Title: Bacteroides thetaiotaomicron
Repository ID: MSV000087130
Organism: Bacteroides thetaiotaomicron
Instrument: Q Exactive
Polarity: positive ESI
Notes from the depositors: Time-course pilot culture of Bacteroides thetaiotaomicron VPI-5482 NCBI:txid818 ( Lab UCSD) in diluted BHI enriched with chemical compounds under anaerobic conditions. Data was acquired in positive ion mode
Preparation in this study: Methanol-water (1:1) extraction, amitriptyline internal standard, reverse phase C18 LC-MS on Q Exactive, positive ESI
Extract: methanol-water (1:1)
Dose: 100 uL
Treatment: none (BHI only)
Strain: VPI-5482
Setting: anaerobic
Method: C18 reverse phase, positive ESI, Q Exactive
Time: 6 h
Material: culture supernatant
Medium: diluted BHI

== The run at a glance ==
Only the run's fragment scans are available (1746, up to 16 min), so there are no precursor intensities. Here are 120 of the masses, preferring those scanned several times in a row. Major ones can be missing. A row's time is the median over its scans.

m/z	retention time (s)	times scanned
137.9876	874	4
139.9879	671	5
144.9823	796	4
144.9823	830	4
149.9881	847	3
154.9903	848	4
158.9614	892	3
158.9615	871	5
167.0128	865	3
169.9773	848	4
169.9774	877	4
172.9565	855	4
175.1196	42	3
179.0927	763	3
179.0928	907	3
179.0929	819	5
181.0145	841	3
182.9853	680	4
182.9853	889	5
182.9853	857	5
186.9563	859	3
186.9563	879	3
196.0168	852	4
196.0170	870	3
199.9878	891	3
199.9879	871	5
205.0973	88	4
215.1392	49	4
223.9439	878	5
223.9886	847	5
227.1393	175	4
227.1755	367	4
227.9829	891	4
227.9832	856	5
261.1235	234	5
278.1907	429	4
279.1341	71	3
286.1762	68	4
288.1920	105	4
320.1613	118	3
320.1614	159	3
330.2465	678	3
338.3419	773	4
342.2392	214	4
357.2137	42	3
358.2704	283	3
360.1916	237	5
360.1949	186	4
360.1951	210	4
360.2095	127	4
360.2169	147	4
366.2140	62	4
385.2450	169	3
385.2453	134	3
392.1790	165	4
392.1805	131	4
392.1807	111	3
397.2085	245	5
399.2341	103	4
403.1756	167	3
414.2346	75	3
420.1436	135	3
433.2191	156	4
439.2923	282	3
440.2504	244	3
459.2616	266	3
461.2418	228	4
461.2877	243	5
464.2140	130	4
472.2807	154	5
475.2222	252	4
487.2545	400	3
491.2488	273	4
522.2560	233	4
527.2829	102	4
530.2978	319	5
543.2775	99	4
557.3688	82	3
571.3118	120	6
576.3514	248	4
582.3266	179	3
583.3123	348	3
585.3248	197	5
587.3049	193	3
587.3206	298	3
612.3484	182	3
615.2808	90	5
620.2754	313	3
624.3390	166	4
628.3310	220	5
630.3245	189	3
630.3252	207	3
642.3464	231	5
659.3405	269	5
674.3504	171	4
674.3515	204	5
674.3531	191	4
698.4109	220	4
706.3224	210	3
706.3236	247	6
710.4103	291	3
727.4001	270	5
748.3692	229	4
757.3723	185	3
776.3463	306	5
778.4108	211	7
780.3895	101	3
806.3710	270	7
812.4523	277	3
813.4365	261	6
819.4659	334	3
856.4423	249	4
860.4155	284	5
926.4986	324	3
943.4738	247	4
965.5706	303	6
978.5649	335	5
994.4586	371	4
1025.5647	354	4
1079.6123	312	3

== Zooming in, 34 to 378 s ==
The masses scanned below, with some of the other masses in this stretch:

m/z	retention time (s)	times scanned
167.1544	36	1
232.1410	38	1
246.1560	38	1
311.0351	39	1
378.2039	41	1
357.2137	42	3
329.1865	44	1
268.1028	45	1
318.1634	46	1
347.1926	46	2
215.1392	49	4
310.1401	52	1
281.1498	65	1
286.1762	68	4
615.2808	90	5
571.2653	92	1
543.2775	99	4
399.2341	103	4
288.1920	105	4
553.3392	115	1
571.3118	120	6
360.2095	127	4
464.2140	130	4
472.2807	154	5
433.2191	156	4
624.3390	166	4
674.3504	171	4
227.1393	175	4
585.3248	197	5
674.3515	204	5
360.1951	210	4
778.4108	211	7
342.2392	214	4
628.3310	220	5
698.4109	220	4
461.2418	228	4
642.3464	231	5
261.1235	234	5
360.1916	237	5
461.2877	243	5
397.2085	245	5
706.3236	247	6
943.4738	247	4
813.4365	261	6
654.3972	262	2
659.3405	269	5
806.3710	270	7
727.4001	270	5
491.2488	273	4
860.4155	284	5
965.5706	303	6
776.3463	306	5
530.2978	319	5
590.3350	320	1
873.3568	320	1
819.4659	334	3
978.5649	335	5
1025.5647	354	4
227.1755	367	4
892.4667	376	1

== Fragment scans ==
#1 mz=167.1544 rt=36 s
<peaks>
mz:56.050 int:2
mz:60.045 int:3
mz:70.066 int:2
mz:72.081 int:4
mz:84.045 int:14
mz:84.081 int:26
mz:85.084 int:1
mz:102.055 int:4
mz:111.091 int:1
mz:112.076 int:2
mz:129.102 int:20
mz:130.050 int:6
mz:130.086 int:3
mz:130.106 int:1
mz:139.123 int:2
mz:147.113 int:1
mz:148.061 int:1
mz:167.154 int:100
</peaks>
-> Ion formula probably C10H19N2+.

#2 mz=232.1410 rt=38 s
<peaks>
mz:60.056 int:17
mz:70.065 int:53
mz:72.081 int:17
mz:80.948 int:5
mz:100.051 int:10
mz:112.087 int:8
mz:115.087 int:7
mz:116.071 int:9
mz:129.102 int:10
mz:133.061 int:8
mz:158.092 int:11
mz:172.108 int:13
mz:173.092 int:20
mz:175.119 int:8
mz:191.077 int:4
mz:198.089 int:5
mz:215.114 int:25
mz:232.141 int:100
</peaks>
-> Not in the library, but it fragments like 2-(2-amino-5-carbamimidamidopentanamido)-3-methylpentanoic acid (CCC(C)C(NC(=O)C(N)CCCN=C(N)N)C(=O)O) offset by -56.0626 = -C4H8. (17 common, 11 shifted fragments) So [M+H]+ of C8H17N5O3. Treat the relationship as a lead only.
Assigned peaks:
232.141 C8H18N5O3+ (precursor)
215.114 C8H15N4O3+ loss of NH3
175.119 C6H15N4O2+ loss of C2H3NO
173.092 C7H13N2O3+ loss of CH5N3
172.108 C7H14N3O2+ loss of CH4N2O
158.092 C6H12N3O2+ loss of C2H6N2O
129.102 C6H13N2O+
116.071 C5H10NO2+
115.087 C5H11N2O+
112.087 C5H10N3+
100.051 C3H6N3O+
72.081 C4H10N+
70.065 C4H8N+

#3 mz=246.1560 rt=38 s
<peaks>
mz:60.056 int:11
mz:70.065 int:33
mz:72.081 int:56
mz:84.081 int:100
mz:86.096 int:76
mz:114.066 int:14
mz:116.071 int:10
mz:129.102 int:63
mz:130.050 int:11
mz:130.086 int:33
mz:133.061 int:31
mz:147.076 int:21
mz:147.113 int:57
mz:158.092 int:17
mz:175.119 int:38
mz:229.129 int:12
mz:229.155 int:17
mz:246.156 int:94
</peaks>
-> Ion C9H20N5O3+, likely [M+H]+ of C9H19N5O3; structure open. Class: Carboxylic acids and derivatives.
Ranked candidates for C9H19N5O3 [M+H]+:
alanylarginine, CC(N)C(=O)NC(CCCN=C(N)N)C(=O)O, p=0.15
Arginylalanine, CC(NC(=O)C(N)CCCNC(=N)N)C(=O)O, p=0.04
other, p=0.81
Assigned peaks:
246.156 C9H20N5O3+ (precursor)
229.129 C9H17N4O3+ loss of NH3
175.119 C6H15N4O2+ loss of C3H5NO
158.092 C6H12N3O2+ loss of C3H8N2O
147.113 C6H15N2O2+ loss of C3H5N3O
147.076 C5H11N2O3+ loss of C4H9N3
133.061 C4H9N2O3+
130.086 C6H12NO2+
130.050 C5H8NO3+
129.102 C6H13N2O+
116.071 C5H10NO2+
114.066 C4H8N3O+
86.096 C5H12N+
84.081 C5H10N+
72.081 C4H10N+
70.065 C4H8N+

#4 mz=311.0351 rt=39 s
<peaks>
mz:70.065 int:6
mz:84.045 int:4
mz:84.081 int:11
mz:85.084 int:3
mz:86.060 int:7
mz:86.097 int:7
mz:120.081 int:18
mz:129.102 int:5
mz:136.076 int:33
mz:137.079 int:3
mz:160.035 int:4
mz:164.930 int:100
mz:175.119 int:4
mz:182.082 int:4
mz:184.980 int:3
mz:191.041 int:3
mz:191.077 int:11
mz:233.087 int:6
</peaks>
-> Low-mass fragments fit 136.076 C8H10NO+, 120.081 C8H10N+, 86.097 C5H12N+, 86.060 C4H8NO+, 84.081 C5H10N+, 70.065 C4H8N+. Often a marker: 136.076 (tyrosine immonium), 120.081 (phenylalanine immonium); isomers are possible.

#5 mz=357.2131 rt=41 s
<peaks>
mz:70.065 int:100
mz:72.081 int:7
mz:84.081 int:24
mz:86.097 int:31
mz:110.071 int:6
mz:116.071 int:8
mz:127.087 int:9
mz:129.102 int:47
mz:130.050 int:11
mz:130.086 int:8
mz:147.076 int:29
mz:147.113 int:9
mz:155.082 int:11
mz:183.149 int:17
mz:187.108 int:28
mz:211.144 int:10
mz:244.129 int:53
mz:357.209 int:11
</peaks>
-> Ion C16H29N4O5+, likely [M+H]+ of C16H28N4O5; structure open.
Ranked candidates for C16H28N4O5 [M+H]+:
Leu-Pro-Gln, CC(C)CC(N)C(=O)N1CCCC1C(=O)NC(CCC(N)=O)C(=O)O, p=0.15
Ile-Pro-Gln, CCC(C)C(N)C(=O)N1CCCC1C(=O)NC(CCC(N)=O)C(=O)O, p=0.12
other, p=0.73
Assigned peaks:
357.209 C16H29N4O5+ (precursor)
244.129 C10H18N3O4+
211.144 C11H19N2O2+
187.108 C8H15N2O3+
183.149 C10H19N2O+
155.082 C7H11N2O2+
147.113 C6H15N2O2+
147.076 C5H11N2O3+
130.086 C6H12NO2+
130.050 C5H8NO3+
129.102 C6H13N2O+
127.087 C6H11N2O+
116.071 C5H10NO2+
110.071 C5H8N3+
86.097 C5H12N+
84.081 C5H10N+
72.081 C4H10N+
70.065 C4H8N+

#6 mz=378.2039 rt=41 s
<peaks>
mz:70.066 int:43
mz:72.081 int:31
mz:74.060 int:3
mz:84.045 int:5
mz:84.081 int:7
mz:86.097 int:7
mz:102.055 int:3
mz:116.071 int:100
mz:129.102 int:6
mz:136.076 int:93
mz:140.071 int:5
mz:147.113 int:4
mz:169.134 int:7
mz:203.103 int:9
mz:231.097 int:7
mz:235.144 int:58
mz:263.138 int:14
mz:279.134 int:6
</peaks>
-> Ion C19H28N3O5+, likely [M+H]+ of C19H27N3O5; structure open. Class: Carboxylic acids and derivatives.
Ranked candidates for C19H27N3O5 [M+H]+:
Val-Tyr-Pro, CC(C)C(N)C(=O)NC(Cc1ccc(O)cc1)C(=O)N1CCCC1C(=O)O, p=0.27
Tyr-Val-Pro, CC(C)C(NC(=O)C(N)Cc1ccc(O)cc1)C(=O)N1CCCC1C(=O)O, p=0.20
other, p=0.53
Assigned peaks:
279.134 C14H19N2O4+ loss of C5H9NO
263.138 C14H19N2O3+
235.144 C13H19N2O2+
231.097 C9H15N2O5+
203.103 C8H15N2O4+
169.134 C9H17N2O+
140.071 C7H10NO2+
136.076 C8H10NO+
129.102 C6H13N2O+
116.071 C5H10NO2+
86.097 C5H12N+
84.081 C5H10N+
84.045 C4H6NO+
72.081 C4H10N+
70.066 C4H8N+

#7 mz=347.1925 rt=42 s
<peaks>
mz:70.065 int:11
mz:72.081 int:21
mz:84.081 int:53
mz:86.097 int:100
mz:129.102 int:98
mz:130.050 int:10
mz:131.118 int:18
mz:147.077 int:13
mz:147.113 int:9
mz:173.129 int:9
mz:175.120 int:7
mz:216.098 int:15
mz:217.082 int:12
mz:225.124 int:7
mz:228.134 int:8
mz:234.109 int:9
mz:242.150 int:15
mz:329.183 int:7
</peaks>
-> Ion C14H27N4O6+, likely [M+H]+ of C14H26N4O6; structure open.
Ranked candidates for C14H26N4O6 [M+H]+:
Ile-Gln-Ser, CCC(C)C(N)C(=O)NC(CCC(N)=O)C(=O)NC(CO)C(=O)O, p=0.06
Leu-Gln-Ser, CC(C)CC(N)C(=O)NC(CCC(N)=O)C(=O)NC(CO)C(=O)O, p=0.06
other, p=0.88
Assigned peaks:
329.183 C14H25N4O5+ loss of H2O
242.150 C11H20N3O3+
234.109 C8H16N3O5+
228.134 C10H18N3O3+
225.124 C11H17N2O3+
217.082 C8H13N2O5+
216.098 C8H14N3O4+
175.120 C6H15N4O2+
173.129 C8H17N2O2+
147.113 C6H15N2O2+
147.077 C5H11N2O3+
131.118 C6H15N2O+
130.050 C5H8NO3+
129.102 C6H13N2O+
86.097 C5H12N+
84.081 C5H10N+
72.081 C4H10N+
70.065 C4H8N+

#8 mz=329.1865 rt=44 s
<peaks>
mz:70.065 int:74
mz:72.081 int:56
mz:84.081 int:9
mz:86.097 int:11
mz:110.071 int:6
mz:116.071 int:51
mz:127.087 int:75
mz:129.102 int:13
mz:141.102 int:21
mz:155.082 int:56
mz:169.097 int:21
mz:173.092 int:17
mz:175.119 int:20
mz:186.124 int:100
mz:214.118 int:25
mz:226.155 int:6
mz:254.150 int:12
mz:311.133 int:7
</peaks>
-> Low-mass fragments fit 173.092 C7H13N2O3+, 169.097 C8H13N2O2+, 155.082 C7H11N2O2+, 141.102 C7H13N2O+, 129.102 C6H13N2O+, 127.087 C6H11N2O+, 116.071 C5H10NO2+, 110.071 C5H8N3+, 86.097 C5H12N+, 84.081 C5H10N+, 72.081 C4H10N+, 70.065 C4H8N+. Often a marker: 70.065 (proline immonium); isomers are possible.

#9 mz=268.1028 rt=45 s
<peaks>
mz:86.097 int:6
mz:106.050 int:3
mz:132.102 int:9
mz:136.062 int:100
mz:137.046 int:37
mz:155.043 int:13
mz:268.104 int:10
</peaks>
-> Likely Adenosine, Nc1ncnc2c1ncn2C1OC(CO)C(O)C1O (C10H13N5O4, [M+H]+).
Ranked candidates for C10H13N5O4 [M+H]+:
Adenosine, Nc1ncnc2c1ncn2C1OC(CO)C(O)C1O, p=0.80
other, p=0.20
Assigned peaks:
268.104 C10H14N5O4+ (precursor)
137.046 C5H5N4O+
136.062 C5H6N5+ protonated adenine

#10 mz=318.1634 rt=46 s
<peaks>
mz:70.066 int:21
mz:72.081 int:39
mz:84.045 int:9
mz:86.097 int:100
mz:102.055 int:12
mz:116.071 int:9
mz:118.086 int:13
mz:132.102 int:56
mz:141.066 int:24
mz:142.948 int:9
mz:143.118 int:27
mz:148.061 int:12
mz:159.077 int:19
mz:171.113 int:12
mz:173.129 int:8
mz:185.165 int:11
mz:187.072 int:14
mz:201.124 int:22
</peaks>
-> Low-mass fragments fit 173.129 C8H17N2O2+, 148.061 C5H10NO4+, 143.118 C7H15N2O+, 132.102 C6H14NO2+, 118.086 C5H12NO2+, 116.071 C5H10NO2+, 102.055 C4H8NO2+, 86.097 C5H12N+, 84.045 C4H6NO+, 72.081 C4H10N+, 70.066 C4H8N+. Often a marker: 86.097 (leucine or isoleucine immonium), 70.066 (proline immonium); isomers are possible.

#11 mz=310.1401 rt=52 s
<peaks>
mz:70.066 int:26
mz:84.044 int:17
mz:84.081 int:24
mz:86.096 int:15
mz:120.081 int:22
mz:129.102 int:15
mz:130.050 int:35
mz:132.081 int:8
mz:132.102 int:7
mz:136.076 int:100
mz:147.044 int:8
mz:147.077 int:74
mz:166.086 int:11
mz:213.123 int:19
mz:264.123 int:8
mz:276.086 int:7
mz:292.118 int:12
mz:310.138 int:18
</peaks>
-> Likely tyrosylglutamine, NC(=O)CCC(NC(=O)C(N)Cc1ccc(O)cc1)C(=O)O or a close isomer (C14H19N3O5, [M+H]+). Class: Carboxylic acids and derivatives.
Assigned peaks:
310.138 C14H20N3O5+ (precursor)
213.123 C10H17N2O3+ loss of C4H3NO2
166.086 C9H12NO2+
147.077 C5H11N2O3+
147.044 C9H7O2+
136.076 C8H10NO+
132.102 C6H14NO2+
132.081 C9H10N+
130.050 C5H8NO3+
129.102 C6H13N2O+
120.081 C8H10N+
86.096 C5H12N+
84.081 C5H10N+
84.044 C4H6NO+
70.066 C4H8N+

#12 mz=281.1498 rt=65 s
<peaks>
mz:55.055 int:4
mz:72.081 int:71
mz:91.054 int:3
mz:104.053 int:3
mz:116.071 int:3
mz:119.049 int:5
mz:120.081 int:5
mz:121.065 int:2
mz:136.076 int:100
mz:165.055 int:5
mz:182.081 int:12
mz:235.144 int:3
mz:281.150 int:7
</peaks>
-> Tentatively Val-Tyr, CC(C)C(N)C(=O)NC(Cc1ccc(O)cc1)C(=O)O or a related isomer (C14H20N2O4, [M+H]+). Class: Carboxylic acids and derivatives.
Ranked candidates for C14H20N2O4 [M+H]+:
Val-Tyr, CC(C)C(N)C(=O)NC(Cc1ccc(O)cc1)C(=O)O, p=0.22
Tyrosyl-Valine, CC(C)C(NC(=O)C(N)Cc1ccc(O)cc1)C(=O)O, p=0.05
other, p=0.73
Assigned peaks:
281.150 C14H21N2O4+ (precursor)
182.081 C9H12NO3+ loss of C5H9NO
165.055 C9H9O3+
136.076 C8H10NO+
120.081 C8H10N+
119.049 C8H7O+
72.081 C4H10N+

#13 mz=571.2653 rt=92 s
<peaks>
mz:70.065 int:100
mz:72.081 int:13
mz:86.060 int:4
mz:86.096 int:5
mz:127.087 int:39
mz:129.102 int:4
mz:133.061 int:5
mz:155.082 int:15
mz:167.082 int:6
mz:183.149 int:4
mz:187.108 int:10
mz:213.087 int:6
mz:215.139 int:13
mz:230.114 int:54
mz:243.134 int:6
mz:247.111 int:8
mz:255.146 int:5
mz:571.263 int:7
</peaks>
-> Low-mass fragments fit 167.082 C8H11N2O2+, 155.082 C7H11N2O2+, 127.087 C6H11N2O+, 72.081 C4H10N+, 70.065 C4H8N+. Often a marker: 70.065 (proline immonium); isomers are possible.

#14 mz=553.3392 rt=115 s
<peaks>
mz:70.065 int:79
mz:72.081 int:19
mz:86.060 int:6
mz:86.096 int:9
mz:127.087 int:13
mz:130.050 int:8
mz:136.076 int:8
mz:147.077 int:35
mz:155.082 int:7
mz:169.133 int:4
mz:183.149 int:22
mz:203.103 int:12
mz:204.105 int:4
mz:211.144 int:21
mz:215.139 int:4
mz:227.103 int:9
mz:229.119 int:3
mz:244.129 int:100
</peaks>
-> Low-mass fragments fit 155.082 C7H11N2O2+, 147.077 C5H11N2O3+, 136.076 C8H10NO+, 130.050 C5H8NO3+, 127.087 C6H11N2O+, 86.096 C5H12N+, 86.060 C4H8NO+, 72.081 C4H10N+, 70.065 C4H8N+. Often a marker: 70.065 (proline immonium); isomers are possible. Candidate ion formulas, none certain: C31H45N4O5+ 0.18.

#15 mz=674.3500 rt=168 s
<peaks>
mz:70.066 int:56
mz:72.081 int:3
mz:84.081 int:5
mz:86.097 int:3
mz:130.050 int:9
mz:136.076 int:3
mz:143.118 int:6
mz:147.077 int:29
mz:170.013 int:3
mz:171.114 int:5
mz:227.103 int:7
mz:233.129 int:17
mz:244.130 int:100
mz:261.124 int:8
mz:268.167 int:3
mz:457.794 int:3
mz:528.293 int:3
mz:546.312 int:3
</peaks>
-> Tentatively CC(N)C(=O)NC(C(=O)N1CCCC1C(=O)NC(Cc1ccc(O)cc1)C(=O)N1CCCC1C(=O)NC(CCC(N)=O)C(=O)O)C(C)C or a related isomer (C32H47N7O9, [M+H]+). Class: Carboxylic acids and derivatives.
Assigned peaks:
261.124 C14H17N2O3+
244.130 C10H18N3O4+
233.129 C13H17N2O2+
171.114 C8H15N2O2+
147.077 C5H11N2O3+
143.118 C7H15N2O+
130.050 C5H8NO3+
84.081 C5H10N+
70.066 C4H8N+

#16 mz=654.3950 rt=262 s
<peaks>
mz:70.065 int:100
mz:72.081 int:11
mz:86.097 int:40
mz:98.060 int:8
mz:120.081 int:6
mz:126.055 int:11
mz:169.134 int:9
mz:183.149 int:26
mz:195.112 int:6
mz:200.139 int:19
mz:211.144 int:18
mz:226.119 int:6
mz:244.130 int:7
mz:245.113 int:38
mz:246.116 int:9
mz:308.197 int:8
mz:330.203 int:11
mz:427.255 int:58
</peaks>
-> Ion formula probably C34H52N7O6+.
Assigned peaks:
427.255 C20H35N4O6+
308.197 C16H26N3O3+
245.113 C10H17N2O5+
226.119 C10H16N3O3+
211.144 C11H19N2O2+
200.139 C9H18N3O2+
195.112 C10H15N2O2+
183.149 C10H19N2O+
169.134 C9H17N2O+
126.055 C6H8NO2+
120.081 C8H10N+
98.060 C5H8NO+
86.097 C5H12N+
72.081 C4H10N+
70.065 C4H8N+

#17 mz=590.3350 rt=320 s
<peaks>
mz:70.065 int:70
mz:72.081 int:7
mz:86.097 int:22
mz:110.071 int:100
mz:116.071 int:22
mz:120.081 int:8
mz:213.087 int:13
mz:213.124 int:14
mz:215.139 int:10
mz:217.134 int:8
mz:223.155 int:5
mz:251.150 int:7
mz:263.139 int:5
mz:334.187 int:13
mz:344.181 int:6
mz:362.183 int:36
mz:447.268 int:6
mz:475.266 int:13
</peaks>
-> Low-mass fragments fit 120.081 C8H10N+, 116.071 C5H10NO2+, 110.071 C5H8N3+, 86.097 C5H12N+, 72.081 C4H10N+, 70.065 C4H8N+. Often a marker: 110.071 (histidine immonium), 86.097 (leucine or isoleucine immonium), 70.065 (proline immonium); isomers are possible.

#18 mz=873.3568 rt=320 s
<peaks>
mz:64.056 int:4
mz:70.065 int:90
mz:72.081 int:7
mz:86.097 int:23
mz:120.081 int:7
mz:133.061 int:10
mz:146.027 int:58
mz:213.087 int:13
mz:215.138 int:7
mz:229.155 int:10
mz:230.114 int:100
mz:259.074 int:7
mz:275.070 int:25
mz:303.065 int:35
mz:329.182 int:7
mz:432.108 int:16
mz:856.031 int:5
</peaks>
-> Low-mass fragments fit 120.081 C8H10N+, 86.097 C5H12N+, 72.081 C4H10N+, 70.065 C4H8N+. Often a marker: 86.097 (leucine or isoleucine immonium), 70.065 (proline immonium); isomers are possible.

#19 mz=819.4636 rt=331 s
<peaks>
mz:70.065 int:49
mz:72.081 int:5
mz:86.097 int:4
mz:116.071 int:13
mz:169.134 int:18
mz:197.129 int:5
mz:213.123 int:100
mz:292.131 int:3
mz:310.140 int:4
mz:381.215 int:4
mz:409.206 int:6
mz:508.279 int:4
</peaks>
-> Low-mass fragments fit 169.134 C9H17N2O+, 116.071 C5H10NO2+, 72.081 C4H10N+, 70.065 C4H8N+. Often a marker: 70.065 (proline immonium); isomers are possible.

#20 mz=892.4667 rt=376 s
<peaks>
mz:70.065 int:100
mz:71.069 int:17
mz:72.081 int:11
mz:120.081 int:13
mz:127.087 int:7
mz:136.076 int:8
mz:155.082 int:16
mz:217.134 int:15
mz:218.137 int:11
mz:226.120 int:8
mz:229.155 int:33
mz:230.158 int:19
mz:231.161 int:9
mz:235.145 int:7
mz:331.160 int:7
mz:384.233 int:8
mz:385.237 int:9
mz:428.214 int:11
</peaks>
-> Low-mass fragments fit 155.082 C7H11N2O2+, 136.076 C8H10NO+, 127.087 C6H11N2O+, 120.081 C8H10N+, 72.081 C4H10N+, 70.065 C4H8N+. Often a marker: 70.065 (proline immonium); isomers are possible.

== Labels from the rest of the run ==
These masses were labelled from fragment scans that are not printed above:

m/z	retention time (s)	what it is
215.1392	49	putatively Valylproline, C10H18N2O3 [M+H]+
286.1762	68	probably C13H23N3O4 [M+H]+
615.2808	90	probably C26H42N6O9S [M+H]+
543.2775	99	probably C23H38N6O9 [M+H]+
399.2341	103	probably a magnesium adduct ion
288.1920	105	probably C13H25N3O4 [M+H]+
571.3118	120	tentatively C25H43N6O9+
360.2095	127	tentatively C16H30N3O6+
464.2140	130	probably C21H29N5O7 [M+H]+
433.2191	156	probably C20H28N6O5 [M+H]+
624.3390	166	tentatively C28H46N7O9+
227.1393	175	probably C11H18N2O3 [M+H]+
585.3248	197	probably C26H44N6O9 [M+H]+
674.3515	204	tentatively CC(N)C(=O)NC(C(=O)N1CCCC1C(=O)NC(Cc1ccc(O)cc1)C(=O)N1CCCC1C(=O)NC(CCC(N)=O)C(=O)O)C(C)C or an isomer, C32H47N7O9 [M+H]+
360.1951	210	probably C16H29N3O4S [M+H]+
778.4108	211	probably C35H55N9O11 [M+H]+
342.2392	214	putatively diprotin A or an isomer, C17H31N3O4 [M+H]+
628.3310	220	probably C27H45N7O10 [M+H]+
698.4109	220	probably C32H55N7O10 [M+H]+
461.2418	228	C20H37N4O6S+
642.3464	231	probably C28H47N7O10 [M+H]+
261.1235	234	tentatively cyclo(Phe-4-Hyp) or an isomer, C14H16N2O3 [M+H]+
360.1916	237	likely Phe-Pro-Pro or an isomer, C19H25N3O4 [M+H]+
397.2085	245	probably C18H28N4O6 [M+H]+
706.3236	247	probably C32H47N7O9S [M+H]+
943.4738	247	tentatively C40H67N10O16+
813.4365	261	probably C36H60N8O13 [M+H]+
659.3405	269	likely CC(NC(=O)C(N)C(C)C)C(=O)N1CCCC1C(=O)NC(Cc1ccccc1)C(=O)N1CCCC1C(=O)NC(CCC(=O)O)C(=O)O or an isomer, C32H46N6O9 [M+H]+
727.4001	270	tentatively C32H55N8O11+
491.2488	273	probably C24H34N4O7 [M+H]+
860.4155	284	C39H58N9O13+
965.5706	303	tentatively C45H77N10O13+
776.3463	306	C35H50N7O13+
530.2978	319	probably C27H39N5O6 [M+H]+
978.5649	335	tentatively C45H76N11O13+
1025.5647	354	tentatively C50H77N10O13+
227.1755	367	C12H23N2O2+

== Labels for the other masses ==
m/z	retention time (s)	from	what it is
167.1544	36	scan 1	tentatively C10H19N2+
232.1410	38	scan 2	probably C8H17N5O3 [M+H]+
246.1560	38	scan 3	probably C9H19N5O3 [M+H]+
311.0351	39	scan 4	no label
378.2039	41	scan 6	probably C19H27N3O5 [M+H]+
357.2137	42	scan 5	probably C16H28N4O5 [M+H]+
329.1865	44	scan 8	no label
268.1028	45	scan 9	likely Adenosine, C10H13N5O4 [M+H]+
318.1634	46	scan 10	no label
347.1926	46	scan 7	probably C14H26N4O6 [M+H]+
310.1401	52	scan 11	likely tyrosylglutamine or an isomer, C14H19N3O5 [M+H]+
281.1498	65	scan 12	tentatively Val-Tyr or an isomer, C14H20N2O4 [M+H]+
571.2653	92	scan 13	no label
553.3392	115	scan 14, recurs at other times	no label (perhaps background, or a peak's tail)
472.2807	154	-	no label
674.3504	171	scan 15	tentatively CC(N)C(=O)NC(C(=O)N1CCCC1C(=O)NC(Cc1ccc(O)cc1)C(=O)N1CCCC1C(=O)NC(CCC(N)=O)C(=O)O)C(C)C or an isomer, C32H47N7O9 [M+H]+
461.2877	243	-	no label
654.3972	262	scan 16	tentatively C34H52N7O6+
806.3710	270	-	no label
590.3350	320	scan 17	no label
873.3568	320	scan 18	no label
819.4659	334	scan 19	no label
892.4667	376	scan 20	no label